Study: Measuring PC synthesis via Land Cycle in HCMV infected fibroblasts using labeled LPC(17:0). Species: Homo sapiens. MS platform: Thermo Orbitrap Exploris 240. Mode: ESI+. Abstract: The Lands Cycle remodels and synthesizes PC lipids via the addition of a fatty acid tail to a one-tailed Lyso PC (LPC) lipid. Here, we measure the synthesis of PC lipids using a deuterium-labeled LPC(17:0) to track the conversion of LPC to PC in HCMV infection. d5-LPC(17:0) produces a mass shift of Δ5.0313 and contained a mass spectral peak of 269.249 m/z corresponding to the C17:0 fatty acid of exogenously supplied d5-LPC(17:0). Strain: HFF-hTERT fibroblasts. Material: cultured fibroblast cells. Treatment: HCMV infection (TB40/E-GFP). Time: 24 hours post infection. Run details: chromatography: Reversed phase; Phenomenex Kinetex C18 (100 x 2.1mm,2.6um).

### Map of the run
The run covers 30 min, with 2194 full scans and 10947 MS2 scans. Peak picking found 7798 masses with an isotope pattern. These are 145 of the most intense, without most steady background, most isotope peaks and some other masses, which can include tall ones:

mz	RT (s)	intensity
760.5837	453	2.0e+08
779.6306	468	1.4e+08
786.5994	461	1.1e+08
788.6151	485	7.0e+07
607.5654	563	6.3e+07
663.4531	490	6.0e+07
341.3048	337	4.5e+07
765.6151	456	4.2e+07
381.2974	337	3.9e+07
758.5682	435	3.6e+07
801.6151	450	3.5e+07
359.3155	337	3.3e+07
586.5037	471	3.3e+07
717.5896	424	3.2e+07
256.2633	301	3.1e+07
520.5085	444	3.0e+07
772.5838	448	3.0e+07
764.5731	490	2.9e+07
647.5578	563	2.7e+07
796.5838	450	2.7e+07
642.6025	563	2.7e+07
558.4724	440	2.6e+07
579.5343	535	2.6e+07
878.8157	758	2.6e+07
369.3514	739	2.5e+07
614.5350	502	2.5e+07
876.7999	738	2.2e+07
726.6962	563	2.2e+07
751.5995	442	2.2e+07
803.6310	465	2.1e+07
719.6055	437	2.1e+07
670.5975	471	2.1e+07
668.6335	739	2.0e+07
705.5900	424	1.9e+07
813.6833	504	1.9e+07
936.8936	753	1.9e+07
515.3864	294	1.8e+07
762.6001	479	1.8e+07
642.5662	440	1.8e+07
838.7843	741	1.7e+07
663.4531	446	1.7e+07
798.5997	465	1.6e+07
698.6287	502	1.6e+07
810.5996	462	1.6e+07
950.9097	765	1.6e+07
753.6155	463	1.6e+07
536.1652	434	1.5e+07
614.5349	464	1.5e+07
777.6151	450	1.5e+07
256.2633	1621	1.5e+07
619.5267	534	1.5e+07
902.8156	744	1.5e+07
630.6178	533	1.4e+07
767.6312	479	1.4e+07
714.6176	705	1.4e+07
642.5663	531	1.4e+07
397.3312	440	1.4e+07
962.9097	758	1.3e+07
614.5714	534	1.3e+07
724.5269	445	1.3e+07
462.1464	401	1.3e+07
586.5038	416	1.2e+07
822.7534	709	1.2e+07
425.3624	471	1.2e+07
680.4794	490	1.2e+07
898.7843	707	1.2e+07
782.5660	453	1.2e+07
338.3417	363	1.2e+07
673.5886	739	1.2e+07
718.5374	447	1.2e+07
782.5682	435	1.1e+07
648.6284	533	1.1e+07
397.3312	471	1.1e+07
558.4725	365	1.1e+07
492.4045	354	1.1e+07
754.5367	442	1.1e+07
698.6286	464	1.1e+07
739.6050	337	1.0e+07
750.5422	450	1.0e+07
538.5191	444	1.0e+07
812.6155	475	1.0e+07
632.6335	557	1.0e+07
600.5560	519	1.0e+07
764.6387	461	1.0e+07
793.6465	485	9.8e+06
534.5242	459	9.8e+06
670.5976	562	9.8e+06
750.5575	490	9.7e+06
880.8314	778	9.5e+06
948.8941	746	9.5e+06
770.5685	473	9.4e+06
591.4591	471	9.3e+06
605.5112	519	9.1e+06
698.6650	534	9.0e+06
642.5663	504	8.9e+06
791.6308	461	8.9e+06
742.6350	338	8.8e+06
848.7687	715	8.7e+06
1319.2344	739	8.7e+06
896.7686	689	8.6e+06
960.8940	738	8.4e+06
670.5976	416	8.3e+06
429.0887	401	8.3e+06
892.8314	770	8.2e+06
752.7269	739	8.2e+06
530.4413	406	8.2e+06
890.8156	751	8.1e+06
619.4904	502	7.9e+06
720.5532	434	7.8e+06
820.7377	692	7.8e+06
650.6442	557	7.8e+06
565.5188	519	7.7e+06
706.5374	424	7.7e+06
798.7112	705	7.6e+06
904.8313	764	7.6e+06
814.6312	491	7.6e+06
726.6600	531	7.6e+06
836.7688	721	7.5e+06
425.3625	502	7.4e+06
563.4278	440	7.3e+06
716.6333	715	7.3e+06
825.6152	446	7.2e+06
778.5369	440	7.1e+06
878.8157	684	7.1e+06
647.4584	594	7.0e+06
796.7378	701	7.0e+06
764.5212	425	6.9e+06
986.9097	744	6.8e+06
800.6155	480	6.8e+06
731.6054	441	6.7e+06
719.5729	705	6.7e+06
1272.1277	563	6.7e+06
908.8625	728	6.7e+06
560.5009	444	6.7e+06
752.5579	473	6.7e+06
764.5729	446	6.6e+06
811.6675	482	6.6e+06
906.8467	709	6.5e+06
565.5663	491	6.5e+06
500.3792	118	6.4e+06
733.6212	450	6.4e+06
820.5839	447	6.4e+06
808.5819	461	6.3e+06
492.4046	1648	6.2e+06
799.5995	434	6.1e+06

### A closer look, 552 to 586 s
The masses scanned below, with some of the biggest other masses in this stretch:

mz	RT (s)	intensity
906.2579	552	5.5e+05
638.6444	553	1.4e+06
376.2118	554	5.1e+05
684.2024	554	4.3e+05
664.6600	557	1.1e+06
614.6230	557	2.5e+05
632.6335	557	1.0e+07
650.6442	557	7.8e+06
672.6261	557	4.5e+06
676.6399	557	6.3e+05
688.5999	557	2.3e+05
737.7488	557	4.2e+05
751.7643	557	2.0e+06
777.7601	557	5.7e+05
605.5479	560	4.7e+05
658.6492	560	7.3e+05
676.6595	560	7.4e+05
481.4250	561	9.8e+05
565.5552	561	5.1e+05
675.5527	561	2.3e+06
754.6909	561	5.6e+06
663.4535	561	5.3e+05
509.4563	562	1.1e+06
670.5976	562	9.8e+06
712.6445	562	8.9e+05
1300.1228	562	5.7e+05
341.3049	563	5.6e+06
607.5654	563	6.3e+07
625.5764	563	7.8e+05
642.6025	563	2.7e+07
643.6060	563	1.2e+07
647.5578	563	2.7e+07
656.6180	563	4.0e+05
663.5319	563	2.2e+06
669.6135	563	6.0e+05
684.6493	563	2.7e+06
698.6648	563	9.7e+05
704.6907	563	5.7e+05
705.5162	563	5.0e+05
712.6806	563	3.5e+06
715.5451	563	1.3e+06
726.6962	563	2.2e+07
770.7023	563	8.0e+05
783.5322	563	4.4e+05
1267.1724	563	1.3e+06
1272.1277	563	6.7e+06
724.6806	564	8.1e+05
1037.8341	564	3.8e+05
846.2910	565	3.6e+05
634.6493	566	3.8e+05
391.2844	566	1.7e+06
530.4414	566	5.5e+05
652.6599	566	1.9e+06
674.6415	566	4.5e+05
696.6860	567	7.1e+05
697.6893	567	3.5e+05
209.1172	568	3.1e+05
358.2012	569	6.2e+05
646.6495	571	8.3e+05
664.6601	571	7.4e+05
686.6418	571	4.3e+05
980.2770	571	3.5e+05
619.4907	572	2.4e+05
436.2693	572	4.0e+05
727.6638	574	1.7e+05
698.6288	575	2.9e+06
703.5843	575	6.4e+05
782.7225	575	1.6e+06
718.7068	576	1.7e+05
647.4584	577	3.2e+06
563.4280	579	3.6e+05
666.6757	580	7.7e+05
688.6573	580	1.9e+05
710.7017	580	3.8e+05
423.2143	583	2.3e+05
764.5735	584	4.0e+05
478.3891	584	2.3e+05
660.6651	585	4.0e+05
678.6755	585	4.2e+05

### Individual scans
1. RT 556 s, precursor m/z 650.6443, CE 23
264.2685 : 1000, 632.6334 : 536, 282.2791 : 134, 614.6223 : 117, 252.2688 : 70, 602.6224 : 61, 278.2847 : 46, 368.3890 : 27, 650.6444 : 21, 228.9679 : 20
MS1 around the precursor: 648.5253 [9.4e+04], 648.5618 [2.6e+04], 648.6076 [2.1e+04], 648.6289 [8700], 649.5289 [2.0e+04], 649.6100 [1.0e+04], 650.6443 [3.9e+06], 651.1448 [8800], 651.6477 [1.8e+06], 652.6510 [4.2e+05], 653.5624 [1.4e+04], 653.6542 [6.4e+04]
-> [M+H]+ of Cer 18:1;O2/24:0, C42H83NO3 (rule-based lipid annotation).
Peak assignments: 252.2688: C17H34N+; 264.2685: C18H34N+; 278.2847: C19H36N+; 282.2791: C18H36NO+; 602.6224: C41H80NO+ (CH4O2 lost); 614.6223: C42H80NO+ (2 H2O lost); 632.6334: C42H82NO2+ (H2O lost); 650.6444: C42H84NO3+ (precursor)

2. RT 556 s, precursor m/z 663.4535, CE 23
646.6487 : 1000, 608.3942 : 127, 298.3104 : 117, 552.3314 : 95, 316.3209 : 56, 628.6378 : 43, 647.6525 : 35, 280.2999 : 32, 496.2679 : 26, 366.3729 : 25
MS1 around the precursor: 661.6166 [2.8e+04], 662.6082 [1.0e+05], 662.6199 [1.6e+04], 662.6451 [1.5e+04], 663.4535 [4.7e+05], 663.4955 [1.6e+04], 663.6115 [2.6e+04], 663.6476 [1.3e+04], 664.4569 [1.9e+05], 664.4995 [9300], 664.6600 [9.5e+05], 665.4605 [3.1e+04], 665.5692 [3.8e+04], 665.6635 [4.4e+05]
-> Composition C42H64O4P+; not identified further. This scan alone may not settle the call. Some main peaks are unassigned, so the spectrum may be mixed.

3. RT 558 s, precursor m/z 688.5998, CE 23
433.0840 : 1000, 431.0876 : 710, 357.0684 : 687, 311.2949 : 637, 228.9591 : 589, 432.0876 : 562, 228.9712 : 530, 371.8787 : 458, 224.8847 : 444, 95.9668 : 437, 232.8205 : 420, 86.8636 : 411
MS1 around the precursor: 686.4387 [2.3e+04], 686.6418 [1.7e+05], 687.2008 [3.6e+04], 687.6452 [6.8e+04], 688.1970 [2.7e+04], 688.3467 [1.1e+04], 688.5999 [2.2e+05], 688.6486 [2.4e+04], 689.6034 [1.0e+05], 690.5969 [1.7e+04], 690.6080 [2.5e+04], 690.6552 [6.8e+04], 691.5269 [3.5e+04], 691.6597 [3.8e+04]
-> Comes out with scan 1, and together they fit one molecule, C42H83NO3, as [M+H]+ there and [M+K]+ here. That would make the ion C42H83KNO3+.

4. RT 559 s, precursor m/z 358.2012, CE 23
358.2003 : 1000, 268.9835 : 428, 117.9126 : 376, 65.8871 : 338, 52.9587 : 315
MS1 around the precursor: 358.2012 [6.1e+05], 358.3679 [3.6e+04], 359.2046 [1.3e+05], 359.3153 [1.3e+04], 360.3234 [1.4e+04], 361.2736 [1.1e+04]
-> Tentative composition C21H28NO4+.

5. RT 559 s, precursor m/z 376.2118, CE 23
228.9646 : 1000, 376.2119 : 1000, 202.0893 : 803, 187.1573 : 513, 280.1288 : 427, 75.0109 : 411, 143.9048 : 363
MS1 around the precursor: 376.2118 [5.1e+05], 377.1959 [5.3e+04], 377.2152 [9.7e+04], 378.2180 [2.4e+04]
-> Tentative composition C21H30NO5+. This scan alone may not settle the call.

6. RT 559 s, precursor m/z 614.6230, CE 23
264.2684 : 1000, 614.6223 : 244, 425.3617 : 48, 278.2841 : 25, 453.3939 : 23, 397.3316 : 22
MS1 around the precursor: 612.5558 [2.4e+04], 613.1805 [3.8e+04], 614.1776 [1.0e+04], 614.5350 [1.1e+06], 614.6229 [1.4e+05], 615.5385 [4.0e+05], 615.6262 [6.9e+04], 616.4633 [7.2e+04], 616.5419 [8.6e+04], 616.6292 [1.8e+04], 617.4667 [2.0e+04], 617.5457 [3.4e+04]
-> Elutes with scan 1, and the two masses fit one molecule, C42H83NO3, as [M+H]+ there and [M+H-2H2O]+ here. That would make the ion C42H80NO+.
Peak assignments: 264.2684: C18H34N+; 614.6223: C42H80NO+ (precursor)

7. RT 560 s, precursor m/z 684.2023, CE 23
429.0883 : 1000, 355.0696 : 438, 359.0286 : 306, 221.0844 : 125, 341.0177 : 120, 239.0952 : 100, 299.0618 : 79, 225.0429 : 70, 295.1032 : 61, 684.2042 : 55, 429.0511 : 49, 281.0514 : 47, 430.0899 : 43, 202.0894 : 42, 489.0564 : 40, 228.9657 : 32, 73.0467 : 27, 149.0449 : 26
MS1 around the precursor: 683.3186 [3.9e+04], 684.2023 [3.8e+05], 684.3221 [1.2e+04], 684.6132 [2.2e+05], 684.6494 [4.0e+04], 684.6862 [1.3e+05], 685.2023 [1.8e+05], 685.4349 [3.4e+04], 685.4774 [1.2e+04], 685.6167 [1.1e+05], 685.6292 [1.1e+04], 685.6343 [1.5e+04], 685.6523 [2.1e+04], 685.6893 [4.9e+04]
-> Likely siloxane background ion. (p = 0.95) The spectrum may be mixed.

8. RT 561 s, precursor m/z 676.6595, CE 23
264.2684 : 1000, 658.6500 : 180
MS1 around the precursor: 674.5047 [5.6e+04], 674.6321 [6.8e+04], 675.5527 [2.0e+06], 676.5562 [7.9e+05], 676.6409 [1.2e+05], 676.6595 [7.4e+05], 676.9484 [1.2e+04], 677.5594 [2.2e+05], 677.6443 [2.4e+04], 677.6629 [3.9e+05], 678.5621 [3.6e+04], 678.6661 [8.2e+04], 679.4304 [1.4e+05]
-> Tentative composition C44H86NO3+. (p = 0.82) Likely class: Sphingolipids. The spectrum may be mixed.
Peak assignments: 264.2684: C18H34N+; 658.6500: C44H84NO2+ (H2O lost)

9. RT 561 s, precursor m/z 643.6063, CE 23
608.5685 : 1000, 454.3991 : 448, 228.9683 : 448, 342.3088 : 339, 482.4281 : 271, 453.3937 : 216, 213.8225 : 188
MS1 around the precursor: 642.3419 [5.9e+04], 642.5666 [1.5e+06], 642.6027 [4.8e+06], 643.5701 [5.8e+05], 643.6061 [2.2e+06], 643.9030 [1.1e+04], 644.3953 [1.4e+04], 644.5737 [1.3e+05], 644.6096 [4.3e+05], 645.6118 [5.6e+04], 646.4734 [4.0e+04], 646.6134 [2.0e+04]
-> Composition C39H80NO5+; not identified further. What was isolated is the M+1 isotope of that ion.

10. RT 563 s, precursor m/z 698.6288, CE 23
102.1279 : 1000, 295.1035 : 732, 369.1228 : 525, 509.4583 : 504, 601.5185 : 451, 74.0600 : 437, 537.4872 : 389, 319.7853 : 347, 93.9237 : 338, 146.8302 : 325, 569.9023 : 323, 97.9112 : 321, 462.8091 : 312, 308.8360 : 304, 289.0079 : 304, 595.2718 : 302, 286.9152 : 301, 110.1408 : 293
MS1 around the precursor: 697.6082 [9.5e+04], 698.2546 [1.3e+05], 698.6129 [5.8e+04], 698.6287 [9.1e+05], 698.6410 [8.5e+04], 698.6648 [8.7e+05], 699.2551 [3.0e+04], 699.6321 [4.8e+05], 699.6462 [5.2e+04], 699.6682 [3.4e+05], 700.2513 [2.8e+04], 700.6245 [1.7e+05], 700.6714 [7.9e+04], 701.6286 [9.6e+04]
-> Tentative composition C42H84NO6+. The spectrum may be mixed.

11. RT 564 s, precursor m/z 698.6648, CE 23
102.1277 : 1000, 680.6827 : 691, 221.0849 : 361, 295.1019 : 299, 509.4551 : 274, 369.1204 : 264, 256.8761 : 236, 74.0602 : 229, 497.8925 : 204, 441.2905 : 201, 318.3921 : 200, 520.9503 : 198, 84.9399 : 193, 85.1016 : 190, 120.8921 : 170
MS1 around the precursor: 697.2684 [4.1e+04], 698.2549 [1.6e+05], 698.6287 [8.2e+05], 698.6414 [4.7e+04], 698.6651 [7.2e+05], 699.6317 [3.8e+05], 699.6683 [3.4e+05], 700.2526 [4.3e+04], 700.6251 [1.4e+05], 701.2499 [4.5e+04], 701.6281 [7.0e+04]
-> Tentative composition C43H88NO5+. The spectrum may be mixed.

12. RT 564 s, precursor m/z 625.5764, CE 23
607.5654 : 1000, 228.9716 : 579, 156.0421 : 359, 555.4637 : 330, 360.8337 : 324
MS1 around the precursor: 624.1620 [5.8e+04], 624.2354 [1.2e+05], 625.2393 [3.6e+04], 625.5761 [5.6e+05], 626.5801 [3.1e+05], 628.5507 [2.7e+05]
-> Tentative composition C39H77O5+.

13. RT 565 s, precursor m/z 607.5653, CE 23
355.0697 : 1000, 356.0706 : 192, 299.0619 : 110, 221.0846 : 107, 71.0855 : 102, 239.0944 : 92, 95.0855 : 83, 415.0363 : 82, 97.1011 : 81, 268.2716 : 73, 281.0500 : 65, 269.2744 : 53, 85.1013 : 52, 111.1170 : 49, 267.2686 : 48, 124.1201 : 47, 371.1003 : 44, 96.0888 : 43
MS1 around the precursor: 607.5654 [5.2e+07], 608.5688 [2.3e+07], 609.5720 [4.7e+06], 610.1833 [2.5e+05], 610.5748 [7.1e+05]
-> Likely siloxane background ion. (p = 0.95)

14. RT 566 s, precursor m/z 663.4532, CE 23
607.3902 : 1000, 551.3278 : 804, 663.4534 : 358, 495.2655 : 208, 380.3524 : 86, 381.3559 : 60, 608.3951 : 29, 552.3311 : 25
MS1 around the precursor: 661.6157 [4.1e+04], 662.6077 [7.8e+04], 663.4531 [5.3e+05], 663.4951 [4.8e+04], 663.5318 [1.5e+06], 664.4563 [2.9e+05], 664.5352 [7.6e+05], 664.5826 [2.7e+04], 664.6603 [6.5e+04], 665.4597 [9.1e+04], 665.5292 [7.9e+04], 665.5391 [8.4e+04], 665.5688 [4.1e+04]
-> [M+H]+ of C42H63O4P, probably Tris(2,4-di-tert-butylphenyl)phosphate, CC(C)(C)c1ccc(OP(=O)(Oc2ccc(C(C)(C)C)cc2C(C)(C)C)Oc2ccc(C(C)(C)C)cc2C(C)(C)C)c(C(C)(C)C)c1. (p = 0.78) Likely class: Organic phosphoric acids and derivatives. The spectrum may be mixed.
Candidates for C42H63O4P [M+H]+, with the chance of each: Tris(2,4-di-tert-butylphenyl)phosphate, CC(C)(C)c1ccc(OP(=O)(Oc2ccc(C(C)(C)C)cc2C(C)(C)C)Oc2ccc(C(C)(C)C)cc2C(C)(C)C)c(C(C)(C)C)c1 0.78; not listed 0.22
Peak assignments: 495.2655: C30H40O4P+ (C12H24 lost); 551.3278: C34H48O4P+ (C8H16 lost); 607.3902: C38H56O4P+ (C4H8 lost); 663.4534: C42H64O4P+ (precursor)

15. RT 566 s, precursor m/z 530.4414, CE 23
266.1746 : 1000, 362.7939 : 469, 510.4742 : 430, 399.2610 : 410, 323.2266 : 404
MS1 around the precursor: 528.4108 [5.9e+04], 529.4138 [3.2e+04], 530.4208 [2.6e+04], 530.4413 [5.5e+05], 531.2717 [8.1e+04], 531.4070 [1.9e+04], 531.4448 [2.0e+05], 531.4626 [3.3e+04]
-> Tentative composition C30H60NO6+. This scan alone may not settle the call. Some main peaks are unassigned, so the spectrum may be mixed.

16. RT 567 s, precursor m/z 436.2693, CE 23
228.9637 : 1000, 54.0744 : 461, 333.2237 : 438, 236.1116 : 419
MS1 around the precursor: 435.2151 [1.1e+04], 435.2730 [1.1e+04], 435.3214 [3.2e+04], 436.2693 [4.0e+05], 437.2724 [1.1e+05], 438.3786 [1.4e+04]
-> Tentative composition C24H38NO6+. Some main peaks are unassigned, so the spectrum may be mixed.

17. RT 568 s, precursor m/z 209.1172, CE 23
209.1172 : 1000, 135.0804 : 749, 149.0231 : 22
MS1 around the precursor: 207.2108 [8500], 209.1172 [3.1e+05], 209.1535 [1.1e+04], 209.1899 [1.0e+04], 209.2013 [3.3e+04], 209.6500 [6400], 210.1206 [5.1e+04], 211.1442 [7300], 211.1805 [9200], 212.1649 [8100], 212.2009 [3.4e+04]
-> C12H17O3+; most likely C12H16O3 as [M+H]+. No structure assigned. (p = 0.84).
Peak assignments: 135.0804: C9H11O+ (C3H6O2 lost); 209.1172: C12H17O3+ (precursor)

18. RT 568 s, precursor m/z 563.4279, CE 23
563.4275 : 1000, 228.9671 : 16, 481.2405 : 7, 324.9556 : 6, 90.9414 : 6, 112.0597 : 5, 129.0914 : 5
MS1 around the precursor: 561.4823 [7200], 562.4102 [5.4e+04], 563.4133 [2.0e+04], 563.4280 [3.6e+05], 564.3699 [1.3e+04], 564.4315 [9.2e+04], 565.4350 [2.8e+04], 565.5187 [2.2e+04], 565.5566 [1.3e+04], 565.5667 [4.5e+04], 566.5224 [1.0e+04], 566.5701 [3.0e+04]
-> Tentative composition C32H60NaO6+. This scan alone may not settle the call.

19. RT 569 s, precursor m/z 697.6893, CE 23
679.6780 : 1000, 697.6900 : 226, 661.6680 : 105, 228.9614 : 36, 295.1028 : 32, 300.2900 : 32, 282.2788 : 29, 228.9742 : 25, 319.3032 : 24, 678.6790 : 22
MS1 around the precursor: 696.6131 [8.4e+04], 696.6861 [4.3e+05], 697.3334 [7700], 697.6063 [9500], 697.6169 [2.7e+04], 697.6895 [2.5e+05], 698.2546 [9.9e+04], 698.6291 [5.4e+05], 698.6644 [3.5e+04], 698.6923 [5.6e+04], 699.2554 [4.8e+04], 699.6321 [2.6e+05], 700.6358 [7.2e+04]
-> Composition C44H90NO4+; not identified further. What was isolated is the M+1 isotope of that ion.

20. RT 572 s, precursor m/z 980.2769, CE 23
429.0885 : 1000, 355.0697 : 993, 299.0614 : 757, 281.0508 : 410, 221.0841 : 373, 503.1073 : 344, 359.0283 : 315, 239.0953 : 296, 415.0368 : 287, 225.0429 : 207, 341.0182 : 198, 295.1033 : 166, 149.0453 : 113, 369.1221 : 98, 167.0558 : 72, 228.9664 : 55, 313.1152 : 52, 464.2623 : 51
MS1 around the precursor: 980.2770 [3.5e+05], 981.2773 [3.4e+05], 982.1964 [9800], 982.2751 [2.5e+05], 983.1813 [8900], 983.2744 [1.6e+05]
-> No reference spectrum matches. No confident formula.

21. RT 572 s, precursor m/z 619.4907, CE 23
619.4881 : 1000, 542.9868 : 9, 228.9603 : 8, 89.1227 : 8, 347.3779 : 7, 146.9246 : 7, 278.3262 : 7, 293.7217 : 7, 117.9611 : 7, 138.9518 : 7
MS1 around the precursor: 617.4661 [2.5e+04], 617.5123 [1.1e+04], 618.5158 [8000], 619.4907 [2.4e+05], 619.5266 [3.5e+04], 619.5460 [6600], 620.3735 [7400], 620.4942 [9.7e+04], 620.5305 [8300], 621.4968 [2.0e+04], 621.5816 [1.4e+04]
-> Composition C36H68NaO6+; not identified further. This ion alone may not settle the call.

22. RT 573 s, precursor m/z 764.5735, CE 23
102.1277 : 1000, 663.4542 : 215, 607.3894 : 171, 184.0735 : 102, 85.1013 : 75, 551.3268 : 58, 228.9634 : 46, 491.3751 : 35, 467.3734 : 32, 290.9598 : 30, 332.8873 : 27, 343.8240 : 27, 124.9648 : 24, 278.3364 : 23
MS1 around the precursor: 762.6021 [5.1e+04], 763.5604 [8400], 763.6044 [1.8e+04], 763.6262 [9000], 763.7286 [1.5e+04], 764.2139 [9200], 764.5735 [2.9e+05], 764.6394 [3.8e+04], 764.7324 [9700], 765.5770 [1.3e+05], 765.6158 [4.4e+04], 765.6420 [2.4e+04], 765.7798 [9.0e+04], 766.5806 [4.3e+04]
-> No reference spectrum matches. No confident formula.

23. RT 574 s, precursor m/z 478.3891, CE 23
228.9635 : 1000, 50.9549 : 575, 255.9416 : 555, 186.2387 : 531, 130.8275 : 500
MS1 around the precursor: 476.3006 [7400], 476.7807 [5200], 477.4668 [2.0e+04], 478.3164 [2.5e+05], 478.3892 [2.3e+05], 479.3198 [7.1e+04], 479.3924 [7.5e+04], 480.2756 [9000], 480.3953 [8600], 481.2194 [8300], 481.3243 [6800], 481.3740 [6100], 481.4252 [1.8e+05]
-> Tentative composition C29H52NO4+. Some main peaks are unassigned, so the spectrum may be mixed. The spectrum may be mixed.

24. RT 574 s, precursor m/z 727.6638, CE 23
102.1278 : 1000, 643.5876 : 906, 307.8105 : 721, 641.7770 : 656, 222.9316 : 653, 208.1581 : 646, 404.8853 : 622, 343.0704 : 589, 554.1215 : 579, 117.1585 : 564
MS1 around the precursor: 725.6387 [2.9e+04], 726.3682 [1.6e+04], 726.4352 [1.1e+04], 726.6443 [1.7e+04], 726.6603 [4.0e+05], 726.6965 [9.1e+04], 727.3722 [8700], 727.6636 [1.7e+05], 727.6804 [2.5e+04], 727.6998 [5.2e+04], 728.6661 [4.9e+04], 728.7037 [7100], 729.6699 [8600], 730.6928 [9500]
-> Tentative composition C44H88NO6+. What was isolated is the M+1 isotope of that ion.

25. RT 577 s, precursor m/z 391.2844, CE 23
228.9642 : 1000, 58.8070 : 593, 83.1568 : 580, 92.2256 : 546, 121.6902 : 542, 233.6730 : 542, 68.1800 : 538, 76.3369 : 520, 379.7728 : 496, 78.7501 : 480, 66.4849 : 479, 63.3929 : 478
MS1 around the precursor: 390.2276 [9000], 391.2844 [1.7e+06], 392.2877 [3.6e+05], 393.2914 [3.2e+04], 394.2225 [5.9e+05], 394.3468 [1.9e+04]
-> Tentative composition C24H39O4+. This ion alone may not settle the call. Some main peaks are unassigned, so the spectrum may be mixed.

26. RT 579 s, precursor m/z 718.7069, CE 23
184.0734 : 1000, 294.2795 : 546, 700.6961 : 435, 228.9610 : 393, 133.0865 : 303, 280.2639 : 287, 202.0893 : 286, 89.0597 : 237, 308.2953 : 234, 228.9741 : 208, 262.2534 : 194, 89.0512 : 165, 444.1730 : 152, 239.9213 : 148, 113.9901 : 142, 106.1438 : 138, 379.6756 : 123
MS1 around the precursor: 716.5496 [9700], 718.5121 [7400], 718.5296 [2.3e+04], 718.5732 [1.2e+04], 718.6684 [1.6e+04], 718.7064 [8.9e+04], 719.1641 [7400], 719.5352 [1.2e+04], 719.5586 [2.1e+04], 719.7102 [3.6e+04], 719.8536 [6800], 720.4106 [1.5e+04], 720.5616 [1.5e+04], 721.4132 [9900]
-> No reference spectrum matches. No confident formula. Precursor loses H2O to 700.6961.

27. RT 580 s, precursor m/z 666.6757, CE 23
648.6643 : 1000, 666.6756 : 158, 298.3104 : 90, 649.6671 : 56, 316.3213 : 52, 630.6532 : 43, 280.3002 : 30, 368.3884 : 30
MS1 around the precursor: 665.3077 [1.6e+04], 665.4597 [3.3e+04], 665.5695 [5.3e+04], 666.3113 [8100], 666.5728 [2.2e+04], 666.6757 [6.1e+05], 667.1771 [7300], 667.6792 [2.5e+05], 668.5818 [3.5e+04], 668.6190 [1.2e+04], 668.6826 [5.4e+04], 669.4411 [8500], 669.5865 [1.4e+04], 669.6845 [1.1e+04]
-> A weak lead: Cer 43:0;O2, C43H87NO3, [M+H]+. (p = 0.62).
Peak assignments: 298.3104: C19H40NO+; 316.3213: C19H42NO2+; 630.6532: C43H84NO+ (2 H2O lost); 648.6643: C43H86NO2+ (H2O lost); 666.6756: C43H88NO3+ (precursor)

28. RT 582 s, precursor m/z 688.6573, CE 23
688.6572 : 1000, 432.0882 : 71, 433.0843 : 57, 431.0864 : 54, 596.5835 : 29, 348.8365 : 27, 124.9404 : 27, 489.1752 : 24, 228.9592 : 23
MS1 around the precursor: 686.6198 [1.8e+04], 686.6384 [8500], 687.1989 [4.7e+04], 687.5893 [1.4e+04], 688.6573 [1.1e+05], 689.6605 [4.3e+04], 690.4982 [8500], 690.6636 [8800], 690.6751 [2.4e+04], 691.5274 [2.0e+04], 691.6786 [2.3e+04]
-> Comes out with scan 27, and together they fit one molecule, C43H87NO3, as [M+H]+ there and [M+Na]+ here. The ion is then C43H87NNaO3+.

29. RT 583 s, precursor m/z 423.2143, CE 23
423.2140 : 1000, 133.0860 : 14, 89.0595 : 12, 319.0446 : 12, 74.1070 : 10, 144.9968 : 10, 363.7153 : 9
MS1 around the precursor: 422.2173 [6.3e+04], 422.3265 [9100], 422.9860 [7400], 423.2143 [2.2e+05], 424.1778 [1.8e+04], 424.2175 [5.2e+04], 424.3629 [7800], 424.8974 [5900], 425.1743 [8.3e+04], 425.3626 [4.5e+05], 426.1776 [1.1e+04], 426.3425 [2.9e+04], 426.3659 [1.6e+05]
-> Tentative composition C24H32NaO5+. This ion alone may not settle the call.

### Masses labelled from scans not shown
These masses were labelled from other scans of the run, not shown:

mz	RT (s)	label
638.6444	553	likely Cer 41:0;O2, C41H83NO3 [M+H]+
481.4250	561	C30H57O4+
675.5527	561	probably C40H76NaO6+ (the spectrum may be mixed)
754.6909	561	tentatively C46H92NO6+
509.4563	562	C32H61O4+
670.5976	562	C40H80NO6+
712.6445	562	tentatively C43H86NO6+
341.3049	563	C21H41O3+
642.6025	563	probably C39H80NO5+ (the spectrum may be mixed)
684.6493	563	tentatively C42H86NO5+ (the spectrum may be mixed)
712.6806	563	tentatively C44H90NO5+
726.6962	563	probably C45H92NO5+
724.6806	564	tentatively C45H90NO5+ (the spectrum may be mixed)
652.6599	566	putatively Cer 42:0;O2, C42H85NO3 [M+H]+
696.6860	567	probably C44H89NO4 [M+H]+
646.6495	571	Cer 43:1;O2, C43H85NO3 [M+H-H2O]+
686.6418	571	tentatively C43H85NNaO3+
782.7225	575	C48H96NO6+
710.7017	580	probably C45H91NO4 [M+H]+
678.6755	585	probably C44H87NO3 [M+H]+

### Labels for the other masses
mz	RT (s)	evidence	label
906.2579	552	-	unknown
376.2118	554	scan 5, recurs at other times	tentatively C21H30NO5+ (perhaps background, or a peak's tail)
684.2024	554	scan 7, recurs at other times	probably a siloxane background ion (perhaps background, or a peak's tail)
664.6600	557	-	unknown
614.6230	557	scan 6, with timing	probably [M+H-2H2O]+ of the molecule that gives 650.6442 (Cer 18:1;O2/24:0)
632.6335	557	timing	probably [M+H-H2O]+ of the molecule that gives 650.6442 (Cer 18:1;O2/24:0)
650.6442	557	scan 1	Cer 18:1;O2/24:0, C42H83NO3 [M+H]+
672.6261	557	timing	probably [M+Na]+ of the molecule that gives 650.6442 (Cer 18:1;O2/24:0)
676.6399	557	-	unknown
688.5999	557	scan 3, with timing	probably [M+K]+ of the molecule that gives 650.6442 (Cer 18:1;O2/24:0)
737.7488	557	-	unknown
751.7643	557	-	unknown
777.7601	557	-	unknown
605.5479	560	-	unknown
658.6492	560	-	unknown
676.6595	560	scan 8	tentatively C44H86NO3+ (the spectrum may be mixed)
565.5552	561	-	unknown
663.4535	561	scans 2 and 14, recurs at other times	likely Tris(2,4-di-tert-butylphenyl)phosphate, C42H63O4P [M+H]+ (the spectrum may be mixed), usually a lab contaminant (perhaps background, or a peak's tail)
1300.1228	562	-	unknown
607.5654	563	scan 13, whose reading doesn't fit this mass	unknown
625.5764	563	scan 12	tentatively C39H77O5+, which with 647.5578, 663.5319, 1272.1277 and 1267.1724 fits [M+H]+ of C39H76O5
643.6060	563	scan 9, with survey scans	probably an isotope peak of 642.6025
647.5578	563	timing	probably [M+Na]+ of the molecule that gives 625.5764 (tentatively C39H76O5)
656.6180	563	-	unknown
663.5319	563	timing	probably [M+K]+ of the molecule that gives 625.5764 (tentatively C39H76O5)
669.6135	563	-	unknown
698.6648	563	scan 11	tentatively C43H88NO5+ (the spectrum may be mixed)
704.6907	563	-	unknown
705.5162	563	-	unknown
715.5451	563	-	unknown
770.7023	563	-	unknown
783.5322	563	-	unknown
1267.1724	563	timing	probably [2M+NH4]+ of the molecule that gives 625.5764 (tentatively C39H76O5)
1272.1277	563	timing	probably [2M+Na]+ of the molecule that gives 625.5764 (tentatively C39H76O5)
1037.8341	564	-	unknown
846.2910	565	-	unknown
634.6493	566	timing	probably [M+H-H2O]+ of the molecule that gives 652.6599 (putatively Cer 42:0;O2)
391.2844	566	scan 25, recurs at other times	tentatively C24H39O4+ (the spectrum may be mixed) (perhaps background, or a peak's tail)
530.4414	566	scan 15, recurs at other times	tentatively C30H60NO6+ (the spectrum may be mixed) (perhaps background, or a peak's tail)
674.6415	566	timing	probably [M+Na]+ of the molecule that gives 652.6599 (putatively Cer 42:0;O2)
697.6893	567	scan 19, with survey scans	probably an isotope peak of 696.6860
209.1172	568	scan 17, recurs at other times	probably C12H16O3 [M+H]+ (perhaps background, or a peak's tail)
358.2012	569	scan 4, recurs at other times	tentatively C21H28NO4+ (perhaps background, or a peak's tail)
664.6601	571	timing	probably [M+H]+ of the molecule that gives 646.6495 (Cer 43:1;O2)
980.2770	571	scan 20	unknown
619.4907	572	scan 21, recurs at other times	probably C36H68NaO6+ (perhaps background, or a peak's tail)
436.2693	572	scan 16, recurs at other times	tentatively C24H38NO6+ (the spectrum may be mixed) (perhaps background, or a peak's tail)
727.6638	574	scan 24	perhaps an isotope peak of C44H88NO6+
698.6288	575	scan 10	tentatively C42H84NO6+ (the spectrum may be mixed)
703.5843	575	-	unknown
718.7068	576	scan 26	unknown
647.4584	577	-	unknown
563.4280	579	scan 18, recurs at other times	tentatively C32H60NaO6+ (perhaps background, or a peak's tail)
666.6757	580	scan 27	tentatively Cer 43:0;O2, C43H87NO3 [M+H]+
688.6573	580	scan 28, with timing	probably [M+Na]+ of the molecule that gives 666.6757 (tentatively Cer 43:0;O2)
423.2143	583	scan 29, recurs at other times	tentatively C24H32NaO5+ (perhaps background, or a peak's tail)
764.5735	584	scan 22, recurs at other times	unknown (perhaps background, or a peak's tail)
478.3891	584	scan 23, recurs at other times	tentatively C29H52NO4+ (the spectrum may be mixed) (perhaps background, or a peak's tail)
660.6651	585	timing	probably [M+H-H2O]+ of the molecule that gives 678.6755 (C44H87NO3)

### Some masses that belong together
- At 557 s, 5 masses probably come from one molecule, Cer 18:1;O2/24:0 (C42H83NO3): 650.6442 [M+H]+, 672.6261 [M+Na]+, 688.5999 [M+K]+, 632.6335 [M+H-H2O]+ and 614.6230 [M+H-2H2O]+.
- At 563 s, 5 masses probably come from one molecule, C39H76O5: 625.5764 [M+H]+, 647.5578 [M+Na]+, 663.5319 [M+K]+, 1272.1277 [2M+Na]+ and 1267.1724 [2M+NH4]+.
- At 566 s, 3 masses probably come from one molecule, putatively Cer 42:0;O2 (C42H85NO3): 652.6599 [M+H]+, 674.6415 [M+Na]+ and 634.6493 [M+H-H2O]+.
- At 571 s, 2 masses probably come from one molecule, Cer 43:1;O2 (C43H85NO3): 646.6495 [M+H-H2O]+ and 664.6601 [M+H]+.
- At 580 s, 2 masses probably come from one molecule, tentatively Cer 43:0;O2 (C43H87NO3): 666.6757 [M+H]+ and 688.6573 [M+Na]+.
- At 585 s, 2 masses probably come from one molecule, C44H87NO3: 678.6755 [M+H]+ and 660.6651 [M+H-H2O]+.